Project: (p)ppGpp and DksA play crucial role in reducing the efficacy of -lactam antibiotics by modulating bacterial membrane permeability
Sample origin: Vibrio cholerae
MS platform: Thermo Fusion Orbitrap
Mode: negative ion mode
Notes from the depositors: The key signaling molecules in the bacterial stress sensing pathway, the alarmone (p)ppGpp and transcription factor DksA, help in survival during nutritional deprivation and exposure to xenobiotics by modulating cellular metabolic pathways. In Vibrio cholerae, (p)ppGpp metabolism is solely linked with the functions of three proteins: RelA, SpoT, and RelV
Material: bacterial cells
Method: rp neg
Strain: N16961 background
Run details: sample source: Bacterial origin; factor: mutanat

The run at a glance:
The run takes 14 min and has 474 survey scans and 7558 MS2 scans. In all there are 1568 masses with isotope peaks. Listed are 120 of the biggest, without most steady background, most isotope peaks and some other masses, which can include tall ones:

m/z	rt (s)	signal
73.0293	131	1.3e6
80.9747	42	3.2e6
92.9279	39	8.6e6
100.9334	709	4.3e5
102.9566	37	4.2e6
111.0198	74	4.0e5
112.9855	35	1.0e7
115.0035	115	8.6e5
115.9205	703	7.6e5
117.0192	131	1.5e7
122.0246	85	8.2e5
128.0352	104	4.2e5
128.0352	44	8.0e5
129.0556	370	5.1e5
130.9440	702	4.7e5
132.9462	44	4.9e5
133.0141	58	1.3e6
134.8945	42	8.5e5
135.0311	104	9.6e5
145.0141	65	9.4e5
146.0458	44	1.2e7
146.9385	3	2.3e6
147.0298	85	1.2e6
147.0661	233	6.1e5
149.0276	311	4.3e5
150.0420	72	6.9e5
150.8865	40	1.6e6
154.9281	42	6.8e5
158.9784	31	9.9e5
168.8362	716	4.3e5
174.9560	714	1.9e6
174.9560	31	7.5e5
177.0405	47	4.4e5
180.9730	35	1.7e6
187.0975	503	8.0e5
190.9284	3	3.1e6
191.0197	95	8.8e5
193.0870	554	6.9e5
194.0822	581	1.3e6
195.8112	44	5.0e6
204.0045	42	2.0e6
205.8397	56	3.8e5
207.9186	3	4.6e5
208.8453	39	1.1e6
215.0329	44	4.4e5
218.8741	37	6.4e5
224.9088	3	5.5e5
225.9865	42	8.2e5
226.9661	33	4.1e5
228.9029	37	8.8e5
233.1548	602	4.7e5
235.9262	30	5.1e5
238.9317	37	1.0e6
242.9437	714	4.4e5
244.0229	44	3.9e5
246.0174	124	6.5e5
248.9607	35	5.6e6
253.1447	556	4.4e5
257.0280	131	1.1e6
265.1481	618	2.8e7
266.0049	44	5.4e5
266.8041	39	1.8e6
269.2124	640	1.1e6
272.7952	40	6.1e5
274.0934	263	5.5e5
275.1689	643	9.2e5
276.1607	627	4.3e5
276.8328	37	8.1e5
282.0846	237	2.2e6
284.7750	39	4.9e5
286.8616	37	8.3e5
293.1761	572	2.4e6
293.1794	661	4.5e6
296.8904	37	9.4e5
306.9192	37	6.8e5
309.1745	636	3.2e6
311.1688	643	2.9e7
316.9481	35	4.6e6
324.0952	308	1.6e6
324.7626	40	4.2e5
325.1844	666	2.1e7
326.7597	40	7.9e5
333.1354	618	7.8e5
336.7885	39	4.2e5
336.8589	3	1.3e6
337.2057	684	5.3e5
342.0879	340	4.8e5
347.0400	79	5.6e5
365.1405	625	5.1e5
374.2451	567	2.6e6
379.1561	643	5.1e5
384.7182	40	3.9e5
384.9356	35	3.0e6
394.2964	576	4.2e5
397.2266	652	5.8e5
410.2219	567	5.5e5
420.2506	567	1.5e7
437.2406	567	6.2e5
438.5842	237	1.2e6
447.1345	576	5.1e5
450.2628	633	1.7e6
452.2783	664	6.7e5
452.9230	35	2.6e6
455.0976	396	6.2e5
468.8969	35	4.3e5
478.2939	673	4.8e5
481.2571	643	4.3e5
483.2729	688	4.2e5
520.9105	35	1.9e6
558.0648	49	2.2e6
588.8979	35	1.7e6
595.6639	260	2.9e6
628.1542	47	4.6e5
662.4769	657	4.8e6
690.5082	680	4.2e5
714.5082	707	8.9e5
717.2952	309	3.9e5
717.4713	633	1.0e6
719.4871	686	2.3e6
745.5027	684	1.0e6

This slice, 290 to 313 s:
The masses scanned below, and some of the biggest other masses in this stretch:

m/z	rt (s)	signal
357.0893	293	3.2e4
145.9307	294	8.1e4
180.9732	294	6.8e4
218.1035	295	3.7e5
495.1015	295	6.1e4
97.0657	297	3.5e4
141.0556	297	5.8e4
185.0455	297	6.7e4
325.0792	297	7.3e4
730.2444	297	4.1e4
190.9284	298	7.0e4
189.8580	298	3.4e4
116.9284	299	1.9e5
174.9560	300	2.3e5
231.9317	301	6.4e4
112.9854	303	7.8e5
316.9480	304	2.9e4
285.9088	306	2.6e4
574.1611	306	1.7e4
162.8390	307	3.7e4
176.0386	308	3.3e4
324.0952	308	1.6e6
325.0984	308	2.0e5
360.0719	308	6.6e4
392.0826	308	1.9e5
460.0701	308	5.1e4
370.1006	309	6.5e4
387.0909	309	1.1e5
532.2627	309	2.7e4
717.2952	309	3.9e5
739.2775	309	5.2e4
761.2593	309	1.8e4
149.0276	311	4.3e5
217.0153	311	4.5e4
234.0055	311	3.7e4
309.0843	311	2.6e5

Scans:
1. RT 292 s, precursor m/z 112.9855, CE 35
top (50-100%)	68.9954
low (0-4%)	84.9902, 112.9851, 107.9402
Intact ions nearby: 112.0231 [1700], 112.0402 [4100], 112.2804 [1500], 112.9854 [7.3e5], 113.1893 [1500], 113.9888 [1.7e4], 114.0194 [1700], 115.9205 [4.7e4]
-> Tentatively Trifluoroacetic acid, O=C(O)C(F)(F)F (C2HF3O2, [M-H]-). Confidence 0.51.
Ranked candidates for C2HF3O2 [M-H]-: Trifluoroacetic acid, O=C(O)C(F)(F)F, p=51%; not listed, p=49%
Peak formulas, by exact mass: 112.9851 = C2F3O2- precursor; 68.9954 = CF3- (CO2 lost)

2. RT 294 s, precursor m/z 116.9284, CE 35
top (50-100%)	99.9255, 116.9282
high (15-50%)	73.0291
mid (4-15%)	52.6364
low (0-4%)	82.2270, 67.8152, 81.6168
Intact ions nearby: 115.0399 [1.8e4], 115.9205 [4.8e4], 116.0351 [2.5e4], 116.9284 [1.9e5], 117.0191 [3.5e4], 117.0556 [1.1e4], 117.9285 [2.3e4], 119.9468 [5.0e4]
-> Reads as inorganic or metal-containing ion. A better scan would help confirm this. Confidence 0.78.

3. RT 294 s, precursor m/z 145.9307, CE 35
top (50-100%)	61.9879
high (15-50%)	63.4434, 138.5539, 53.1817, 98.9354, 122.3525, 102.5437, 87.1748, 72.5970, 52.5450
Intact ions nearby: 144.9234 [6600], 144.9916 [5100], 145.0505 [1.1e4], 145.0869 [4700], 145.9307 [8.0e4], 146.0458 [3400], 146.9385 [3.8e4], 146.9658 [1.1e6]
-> Reads as inorganic or metal-containing ion. A better scan would help confirm this. Confidence 0.78.

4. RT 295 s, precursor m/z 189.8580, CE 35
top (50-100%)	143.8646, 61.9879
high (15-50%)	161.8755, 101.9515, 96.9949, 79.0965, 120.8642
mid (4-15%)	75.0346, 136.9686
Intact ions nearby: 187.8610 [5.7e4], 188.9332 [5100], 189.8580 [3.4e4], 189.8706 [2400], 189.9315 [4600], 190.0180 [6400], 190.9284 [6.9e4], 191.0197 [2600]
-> Reads as inorganic or metal-containing ion. Confidence 0.80.

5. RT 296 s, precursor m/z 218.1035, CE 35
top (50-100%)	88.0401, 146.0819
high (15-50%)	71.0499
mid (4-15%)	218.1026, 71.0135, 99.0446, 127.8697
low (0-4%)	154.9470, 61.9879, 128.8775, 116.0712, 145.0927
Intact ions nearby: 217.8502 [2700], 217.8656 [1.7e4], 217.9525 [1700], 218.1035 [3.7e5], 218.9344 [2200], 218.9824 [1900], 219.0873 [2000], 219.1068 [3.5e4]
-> Putatively pantothenic acid (C9H17NO5, [M-H]-): CC(C)(CO)C(O)C(=O)NCCC(=O)O.
Peak formulas, by exact mass: 218.1026 = C9H16NO5- precursor; 146.0819 = C6H12NO3- from *NC(=O)C(O)C(C)(C)CO; 116.0712 = C5H10NO2- (C4H6O3 lost); 99.0446 = C5H7O2- (C4H9NO3 lost); 88.0401 = C3H6NO2- (C6H10O3 lost); 71.0499 = C4H7O- from *C(C)(C)CO; 71.0135 = C3H3O2- (C6H13NO3 lost)

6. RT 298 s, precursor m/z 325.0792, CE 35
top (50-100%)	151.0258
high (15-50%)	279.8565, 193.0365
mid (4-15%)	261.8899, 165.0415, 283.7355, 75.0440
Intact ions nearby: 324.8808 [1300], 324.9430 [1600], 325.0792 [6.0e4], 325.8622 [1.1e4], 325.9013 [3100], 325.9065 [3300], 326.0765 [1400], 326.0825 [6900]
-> Likely formula C12H14N4O7 ([M-H]-, ion C12H13N4O7-). Confidence 0.93.
Ranked candidates for C12H14N4O7 [M-H]-: CC(=O)OCC1OC(n2cnc3c(=O)[nH]c(=O)[nH]c32)C(O)C1O, p=49%; not listed, p=51%
Peak formulas, by exact mass: 193.0365 = C7H5N4O3- (C5H8O4 lost); 165.0415 = C6H5N4O2- (C6H8O5 lost); 151.0258 = C5H3N4O2- (C7H10O5 lost)

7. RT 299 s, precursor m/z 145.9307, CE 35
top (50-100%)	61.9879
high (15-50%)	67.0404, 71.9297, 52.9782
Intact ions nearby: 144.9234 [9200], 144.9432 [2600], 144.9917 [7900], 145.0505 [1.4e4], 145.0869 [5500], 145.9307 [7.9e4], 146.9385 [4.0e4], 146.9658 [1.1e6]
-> Reads as inorganic or metal-containing ion. Confidence 0.65.

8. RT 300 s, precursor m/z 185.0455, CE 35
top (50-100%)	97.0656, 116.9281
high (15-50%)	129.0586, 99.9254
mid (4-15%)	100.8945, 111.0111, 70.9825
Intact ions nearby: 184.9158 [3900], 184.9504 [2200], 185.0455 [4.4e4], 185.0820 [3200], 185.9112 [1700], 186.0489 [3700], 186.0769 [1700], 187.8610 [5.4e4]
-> Best ion formula, uncertain: C8H9O5-. A better scan would help confirm this. Some main peaks are unassigned, so the spectrum may be mixed.

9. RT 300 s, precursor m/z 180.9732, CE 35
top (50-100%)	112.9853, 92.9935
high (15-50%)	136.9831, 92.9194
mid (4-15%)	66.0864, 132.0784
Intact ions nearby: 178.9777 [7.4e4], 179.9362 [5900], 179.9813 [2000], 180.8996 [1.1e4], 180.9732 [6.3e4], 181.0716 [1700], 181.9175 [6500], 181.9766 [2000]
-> [M-H+HCOONa]- of C2HF3O2, probably Trifluoroacetic acid, O=C(O)C(F)(F)F. This ion alone may not settle the call. Confidence 0.71.
Peak formulas, by exact mass: 136.9831 = C2HF3NaO2- (CO2 lost); 112.9853 = C2F3O2- (CHNaO2 lost)

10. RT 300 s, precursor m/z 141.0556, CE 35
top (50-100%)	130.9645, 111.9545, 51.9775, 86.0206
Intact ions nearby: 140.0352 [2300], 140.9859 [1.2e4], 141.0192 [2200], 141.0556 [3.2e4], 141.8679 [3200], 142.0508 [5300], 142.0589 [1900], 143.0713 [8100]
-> Best ion formula, uncertain: C7H9O3-. A better scan would help confirm this. Some main peaks are unassigned, so the spectrum may be mixed.

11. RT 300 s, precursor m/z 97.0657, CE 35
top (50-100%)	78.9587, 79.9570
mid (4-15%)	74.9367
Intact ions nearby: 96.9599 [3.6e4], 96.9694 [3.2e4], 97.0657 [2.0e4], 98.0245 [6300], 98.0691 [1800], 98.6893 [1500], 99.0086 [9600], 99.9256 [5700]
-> Elutes with scan 8, which has this ion among its fragments, so it may be a piece broken off in the ion source. Going by this scan only: Best ion formula, uncertain: C6H9O-. Possibly formed in the source. Some main peaks are unassigned, so the spectrum may be mixed. The spectrum may be mixed.

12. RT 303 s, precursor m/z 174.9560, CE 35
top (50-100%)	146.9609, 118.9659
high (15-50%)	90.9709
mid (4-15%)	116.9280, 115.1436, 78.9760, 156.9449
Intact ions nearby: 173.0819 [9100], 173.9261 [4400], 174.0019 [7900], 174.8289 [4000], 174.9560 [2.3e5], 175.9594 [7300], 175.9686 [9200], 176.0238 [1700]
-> Reads as calcium adduct ion (CaC3H3O6-). Confidence 0.89.

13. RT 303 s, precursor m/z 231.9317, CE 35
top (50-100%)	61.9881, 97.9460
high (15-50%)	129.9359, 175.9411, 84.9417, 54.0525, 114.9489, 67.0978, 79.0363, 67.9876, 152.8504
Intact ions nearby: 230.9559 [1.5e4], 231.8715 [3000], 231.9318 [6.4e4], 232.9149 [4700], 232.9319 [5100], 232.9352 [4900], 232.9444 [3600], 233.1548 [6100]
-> Reads as inorganic or metal-containing ion. Confidence 0.80.

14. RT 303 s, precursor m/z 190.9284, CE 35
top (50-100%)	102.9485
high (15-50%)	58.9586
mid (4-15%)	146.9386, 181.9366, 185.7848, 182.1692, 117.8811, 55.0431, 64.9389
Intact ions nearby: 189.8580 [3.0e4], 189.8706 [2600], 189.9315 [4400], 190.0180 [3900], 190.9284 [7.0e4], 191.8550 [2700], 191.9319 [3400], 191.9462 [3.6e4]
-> Reads as inorganic or metal-containing ion. Confidence 0.80.

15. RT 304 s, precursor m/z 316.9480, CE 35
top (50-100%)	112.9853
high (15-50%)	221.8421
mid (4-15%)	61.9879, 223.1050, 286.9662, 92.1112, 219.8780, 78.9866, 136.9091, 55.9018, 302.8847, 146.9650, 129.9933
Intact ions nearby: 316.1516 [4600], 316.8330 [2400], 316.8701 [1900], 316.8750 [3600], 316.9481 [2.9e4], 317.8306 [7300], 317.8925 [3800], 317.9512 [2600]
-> Reads as inorganic or metal-containing ion. Confidence 0.80.

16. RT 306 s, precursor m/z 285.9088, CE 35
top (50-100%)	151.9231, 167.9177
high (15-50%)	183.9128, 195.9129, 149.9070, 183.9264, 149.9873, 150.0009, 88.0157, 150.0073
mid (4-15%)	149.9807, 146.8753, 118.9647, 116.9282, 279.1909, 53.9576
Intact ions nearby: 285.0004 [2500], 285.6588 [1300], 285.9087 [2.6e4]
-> Reads as inorganic or metal-containing ion. Confidence 0.80.

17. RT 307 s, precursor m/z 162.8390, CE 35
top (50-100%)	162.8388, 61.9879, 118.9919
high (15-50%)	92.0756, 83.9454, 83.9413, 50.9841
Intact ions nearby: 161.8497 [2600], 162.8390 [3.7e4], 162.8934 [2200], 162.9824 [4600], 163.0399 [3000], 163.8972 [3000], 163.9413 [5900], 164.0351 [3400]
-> Reads as inorganic or metal-containing ion. Confidence 0.65.

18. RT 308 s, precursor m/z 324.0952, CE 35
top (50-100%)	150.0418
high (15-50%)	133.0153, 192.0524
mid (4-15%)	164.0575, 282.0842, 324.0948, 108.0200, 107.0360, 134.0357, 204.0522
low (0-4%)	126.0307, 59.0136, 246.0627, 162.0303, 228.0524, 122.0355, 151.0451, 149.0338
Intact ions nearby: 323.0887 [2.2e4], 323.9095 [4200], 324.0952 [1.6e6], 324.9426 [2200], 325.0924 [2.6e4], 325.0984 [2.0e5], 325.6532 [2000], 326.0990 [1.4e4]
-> Composition C12H14N5O6-; not identified further. Confidence 1.00.
Peak formulas, by exact mass: 324.0948 = C12H14N5O6- precursor; 282.0842 = C10H12N5O5- (C2H2O lost); 204.0522 = C8H6N5O2- (C4H8O4 lost); 192.0524 = C7H6N5O2- (C5H8O4 lost); 164.0575 = C6H6N5O- (C6H8O5 lost); 150.0418 = C5H4N5O- (C7H10O5 lost); 134.0357 = C6H4N3O- (C6H10N2O5 lost); 108.0200 = C4H2N3O-; 107.0360 = C4H3N4-

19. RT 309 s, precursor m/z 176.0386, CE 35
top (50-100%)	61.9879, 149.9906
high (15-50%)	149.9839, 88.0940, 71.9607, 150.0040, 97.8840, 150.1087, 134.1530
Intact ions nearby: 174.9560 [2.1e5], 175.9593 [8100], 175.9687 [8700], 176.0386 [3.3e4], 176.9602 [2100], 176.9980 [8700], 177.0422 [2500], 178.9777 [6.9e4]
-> Composition C6H10NO3S-; not identified further. A better scan would help confirm this. Some main peaks are unassigned, so the spectrum may be mixed.

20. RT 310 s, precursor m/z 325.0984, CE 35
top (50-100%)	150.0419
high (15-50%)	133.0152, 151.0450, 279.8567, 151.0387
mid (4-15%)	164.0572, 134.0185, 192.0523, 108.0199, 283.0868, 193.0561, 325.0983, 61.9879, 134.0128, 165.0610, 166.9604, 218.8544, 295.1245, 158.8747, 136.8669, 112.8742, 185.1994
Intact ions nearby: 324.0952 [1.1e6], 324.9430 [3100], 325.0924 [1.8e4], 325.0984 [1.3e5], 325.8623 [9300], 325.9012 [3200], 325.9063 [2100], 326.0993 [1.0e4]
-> Likely formula C12H15N5O6 ([M-H]-, ion C12H14N5O6-). The selected precursor is its M+1 isotope peak. Confidence 0.93.

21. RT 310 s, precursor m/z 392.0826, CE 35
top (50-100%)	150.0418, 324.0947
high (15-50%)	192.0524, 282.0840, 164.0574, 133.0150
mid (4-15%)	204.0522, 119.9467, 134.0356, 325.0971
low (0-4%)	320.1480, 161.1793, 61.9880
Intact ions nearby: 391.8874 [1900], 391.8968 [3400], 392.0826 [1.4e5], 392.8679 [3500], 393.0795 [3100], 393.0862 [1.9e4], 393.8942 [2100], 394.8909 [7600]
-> Elutes with scan 18, and together they fit one molecule, C12H15N5O6, as [M-H]- there and [M-H+HCOONa]- here. So this ion is probably C13H15N5NaO8-.
Peak formulas, by exact mass: 324.0947 = C12H14N5O6- (CHNaO2 lost); 282.0840 = C10H12N5O5- (C3H3NaO3 lost); 204.0522 = C8H6N5O2- (C5H9NaO6 lost); 192.0524 = C7H6N5O2-; 164.0574 = C6H6N5O-; 150.0418 = C5H4N5O-; 134.0356 = C6H4N3O-

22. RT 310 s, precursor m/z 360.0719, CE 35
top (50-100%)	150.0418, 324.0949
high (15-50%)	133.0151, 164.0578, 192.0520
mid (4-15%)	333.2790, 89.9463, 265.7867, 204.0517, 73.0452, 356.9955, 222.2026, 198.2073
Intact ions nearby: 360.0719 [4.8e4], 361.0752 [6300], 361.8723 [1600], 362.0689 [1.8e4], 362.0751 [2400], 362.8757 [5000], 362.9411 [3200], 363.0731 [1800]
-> Appears at about the same time as scan 18, and together they fit one molecule, C12H15N5O6, as [M-H]- there and [M+Cl]- here. The ion is then C12H15ClN5O6-.
Ranked candidates for C12H15N5O6 [M+Cl]-: CC(=O)OCC1OC(n2cnc3c(=O)[nH]c(N)nc32)C(O)C1O, p=18%; CC(=O)Nc1nc2c(ncn2C2OC(CO)C(O)C2O)c(=O)[nH]1, p=6%; not listed, p=76%
Peak formulas, by exact mass: 324.0949 = C12H14N5O6- (HCl lost); 164.0578 = C6H6N5O- (C6H9ClO5 lost); 150.0418 = C5H4N5O-

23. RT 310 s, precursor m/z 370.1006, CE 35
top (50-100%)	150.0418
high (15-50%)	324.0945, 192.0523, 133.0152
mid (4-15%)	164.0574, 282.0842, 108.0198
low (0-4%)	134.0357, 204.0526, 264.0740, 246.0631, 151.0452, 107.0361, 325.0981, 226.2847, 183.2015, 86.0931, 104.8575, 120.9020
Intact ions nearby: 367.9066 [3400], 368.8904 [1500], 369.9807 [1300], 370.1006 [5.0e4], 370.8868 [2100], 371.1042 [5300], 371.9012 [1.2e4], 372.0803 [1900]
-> Elutes with scan 22, and together they fit one molecule, C12H15N5O6, as [M+Cl]- there and [M+HCOO]- here. The ion is then C13H16N5O8-.
Peak formulas, by exact mass: 324.0945 = C12H14N5O6- (CH2O2 lost); 282.0842 = C10H12N5O5- (C3H4O3 lost); 192.0523 = C7H6N5O2- (C6H10O6 lost); 164.0574 = C6H6N5O-; 150.0418 = C5H4N5O-; 108.0198 = C4H2N3O-

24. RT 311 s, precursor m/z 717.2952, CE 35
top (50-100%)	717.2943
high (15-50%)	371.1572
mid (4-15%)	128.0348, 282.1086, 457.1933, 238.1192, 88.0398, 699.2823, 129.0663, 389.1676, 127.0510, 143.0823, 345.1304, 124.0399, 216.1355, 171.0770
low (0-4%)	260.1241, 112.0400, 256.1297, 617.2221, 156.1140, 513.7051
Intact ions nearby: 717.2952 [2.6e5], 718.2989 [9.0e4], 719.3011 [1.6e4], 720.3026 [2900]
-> Likely formula C29H46N6O15 ([M-H]-, ion C29H45N6O15-). Confidence 0.91. Class: Carboxylic acids and derivatives.
Peak formulas, by exact mass: 717.2943 = C29H45N6O15- precursor; 699.2823 = C29H43N6O14- (H2O lost); 617.2221 = C27H33N6O11-; 389.1676 = C15H25N4O8-; 371.1572 = C15H23N4O7-; 282.1086 = C12H16N3O5-; 260.1241 = C10H18N3O5-; 256.1297 = C11H18N3O4-; 238.1192 = C11H16N3O3-; 216.1355 = C9H18N3O3-; 171.0770 = C7H11N2O3-; 156.1140 = C7H14N3O-; 143.0823 = C6H11N2O2-; 129.0663 = C5H9N2O2-; 128.0348 = C5H6NO3-; 127.0510 = C5H7N2O2-; 124.0399 = C6H6NO2-; 112.0400 = C5H6NO2-; 88.0398 = C3H6NO2-

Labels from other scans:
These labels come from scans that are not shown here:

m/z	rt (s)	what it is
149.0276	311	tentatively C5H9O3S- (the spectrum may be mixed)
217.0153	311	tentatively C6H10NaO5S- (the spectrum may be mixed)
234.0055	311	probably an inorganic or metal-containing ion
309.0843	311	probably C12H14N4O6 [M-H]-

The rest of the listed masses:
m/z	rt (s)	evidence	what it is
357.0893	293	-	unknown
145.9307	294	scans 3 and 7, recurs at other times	probably an inorganic or metal-containing ion (perhaps background, or a peak's tail)
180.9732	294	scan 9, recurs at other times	likely Trifluoroacetic acid, C2HF3O2 [M-H+HCOONa]-, usually a lab contaminant (perhaps background, or a peak's tail)
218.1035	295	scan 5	putatively pantothenic acid, C9H17NO5 [M-H]-
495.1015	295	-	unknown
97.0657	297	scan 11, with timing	C6H9O-, probably an in-source fragment of the molecule that gives 185.0455 (tentatively C8H9O5-)
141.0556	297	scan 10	tentatively C7H9O3- (the spectrum may be mixed)
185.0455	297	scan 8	tentatively C8H9O5- (the spectrum may be mixed)
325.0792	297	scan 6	probably C12H14N4O7 [M-H]-
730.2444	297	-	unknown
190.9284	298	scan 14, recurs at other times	probably an inorganic or metal-containing ion (perhaps background, or a peak's tail)
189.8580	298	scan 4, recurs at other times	probably an inorganic or metal-containing ion (perhaps background, or a peak's tail)
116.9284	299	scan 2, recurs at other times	probably an inorganic or metal-containing ion (perhaps background, or a peak's tail)
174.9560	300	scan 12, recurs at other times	probably a calcium adduct ion (perhaps background, or a peak's tail)
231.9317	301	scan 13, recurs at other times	probably an inorganic or metal-containing ion (perhaps background, or a peak's tail)
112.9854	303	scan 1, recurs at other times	tentatively Trifluoroacetic acid, C2HF3O2 [M-H]-, usually a lab contaminant (perhaps background, or a peak's tail)
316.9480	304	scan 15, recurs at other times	probably an inorganic or metal-containing ion (perhaps background, or a peak's tail)
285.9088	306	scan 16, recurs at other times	probably an inorganic or metal-containing ion (perhaps background, or a peak's tail)
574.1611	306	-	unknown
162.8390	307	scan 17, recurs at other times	probably an inorganic or metal-containing ion (perhaps background, or a peak's tail)
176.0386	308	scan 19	probably C6H10NO3S- (the spectrum may be mixed)
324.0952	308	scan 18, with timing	probably [M-H]- of the molecule that gives 360.0719 (C12H15N5O6)
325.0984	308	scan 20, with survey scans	probably an isotope peak of 324.0952
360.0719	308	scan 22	probably C12H15N5O6 [M+Cl]-
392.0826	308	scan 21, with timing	probably [M-H+HCOONa]- of the molecule that gives 360.0719 (C12H15N5O6)
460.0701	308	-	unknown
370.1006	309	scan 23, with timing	probably [M+HCOO]- of the molecule that gives 360.0719 (C12H15N5O6)
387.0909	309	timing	probably [M+NO3]- of the molecule that gives 360.0719 (C12H15N5O6)
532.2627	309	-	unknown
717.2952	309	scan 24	probably C29H46N6O15 [M-H]-
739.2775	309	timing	probably [M+Na-2H]- of the molecule that gives 717.2952 (C29H46N6O15)
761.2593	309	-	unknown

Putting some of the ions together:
- At 308 s, 5 masses probably come from one molecule, C12H15N5O6: 360.0719 [M+Cl]-, 324.0952 [M-H]-, 370.1006 [M+HCOO]-, 387.0909 [M+NO3]- and 392.0826 [M-H+HCOONa]-.
- At 309 s, 2 masses probably come from one molecule, C29H46N6O15: 717.2952 [M-H]- and 739.2775 [M+Na-2H]-.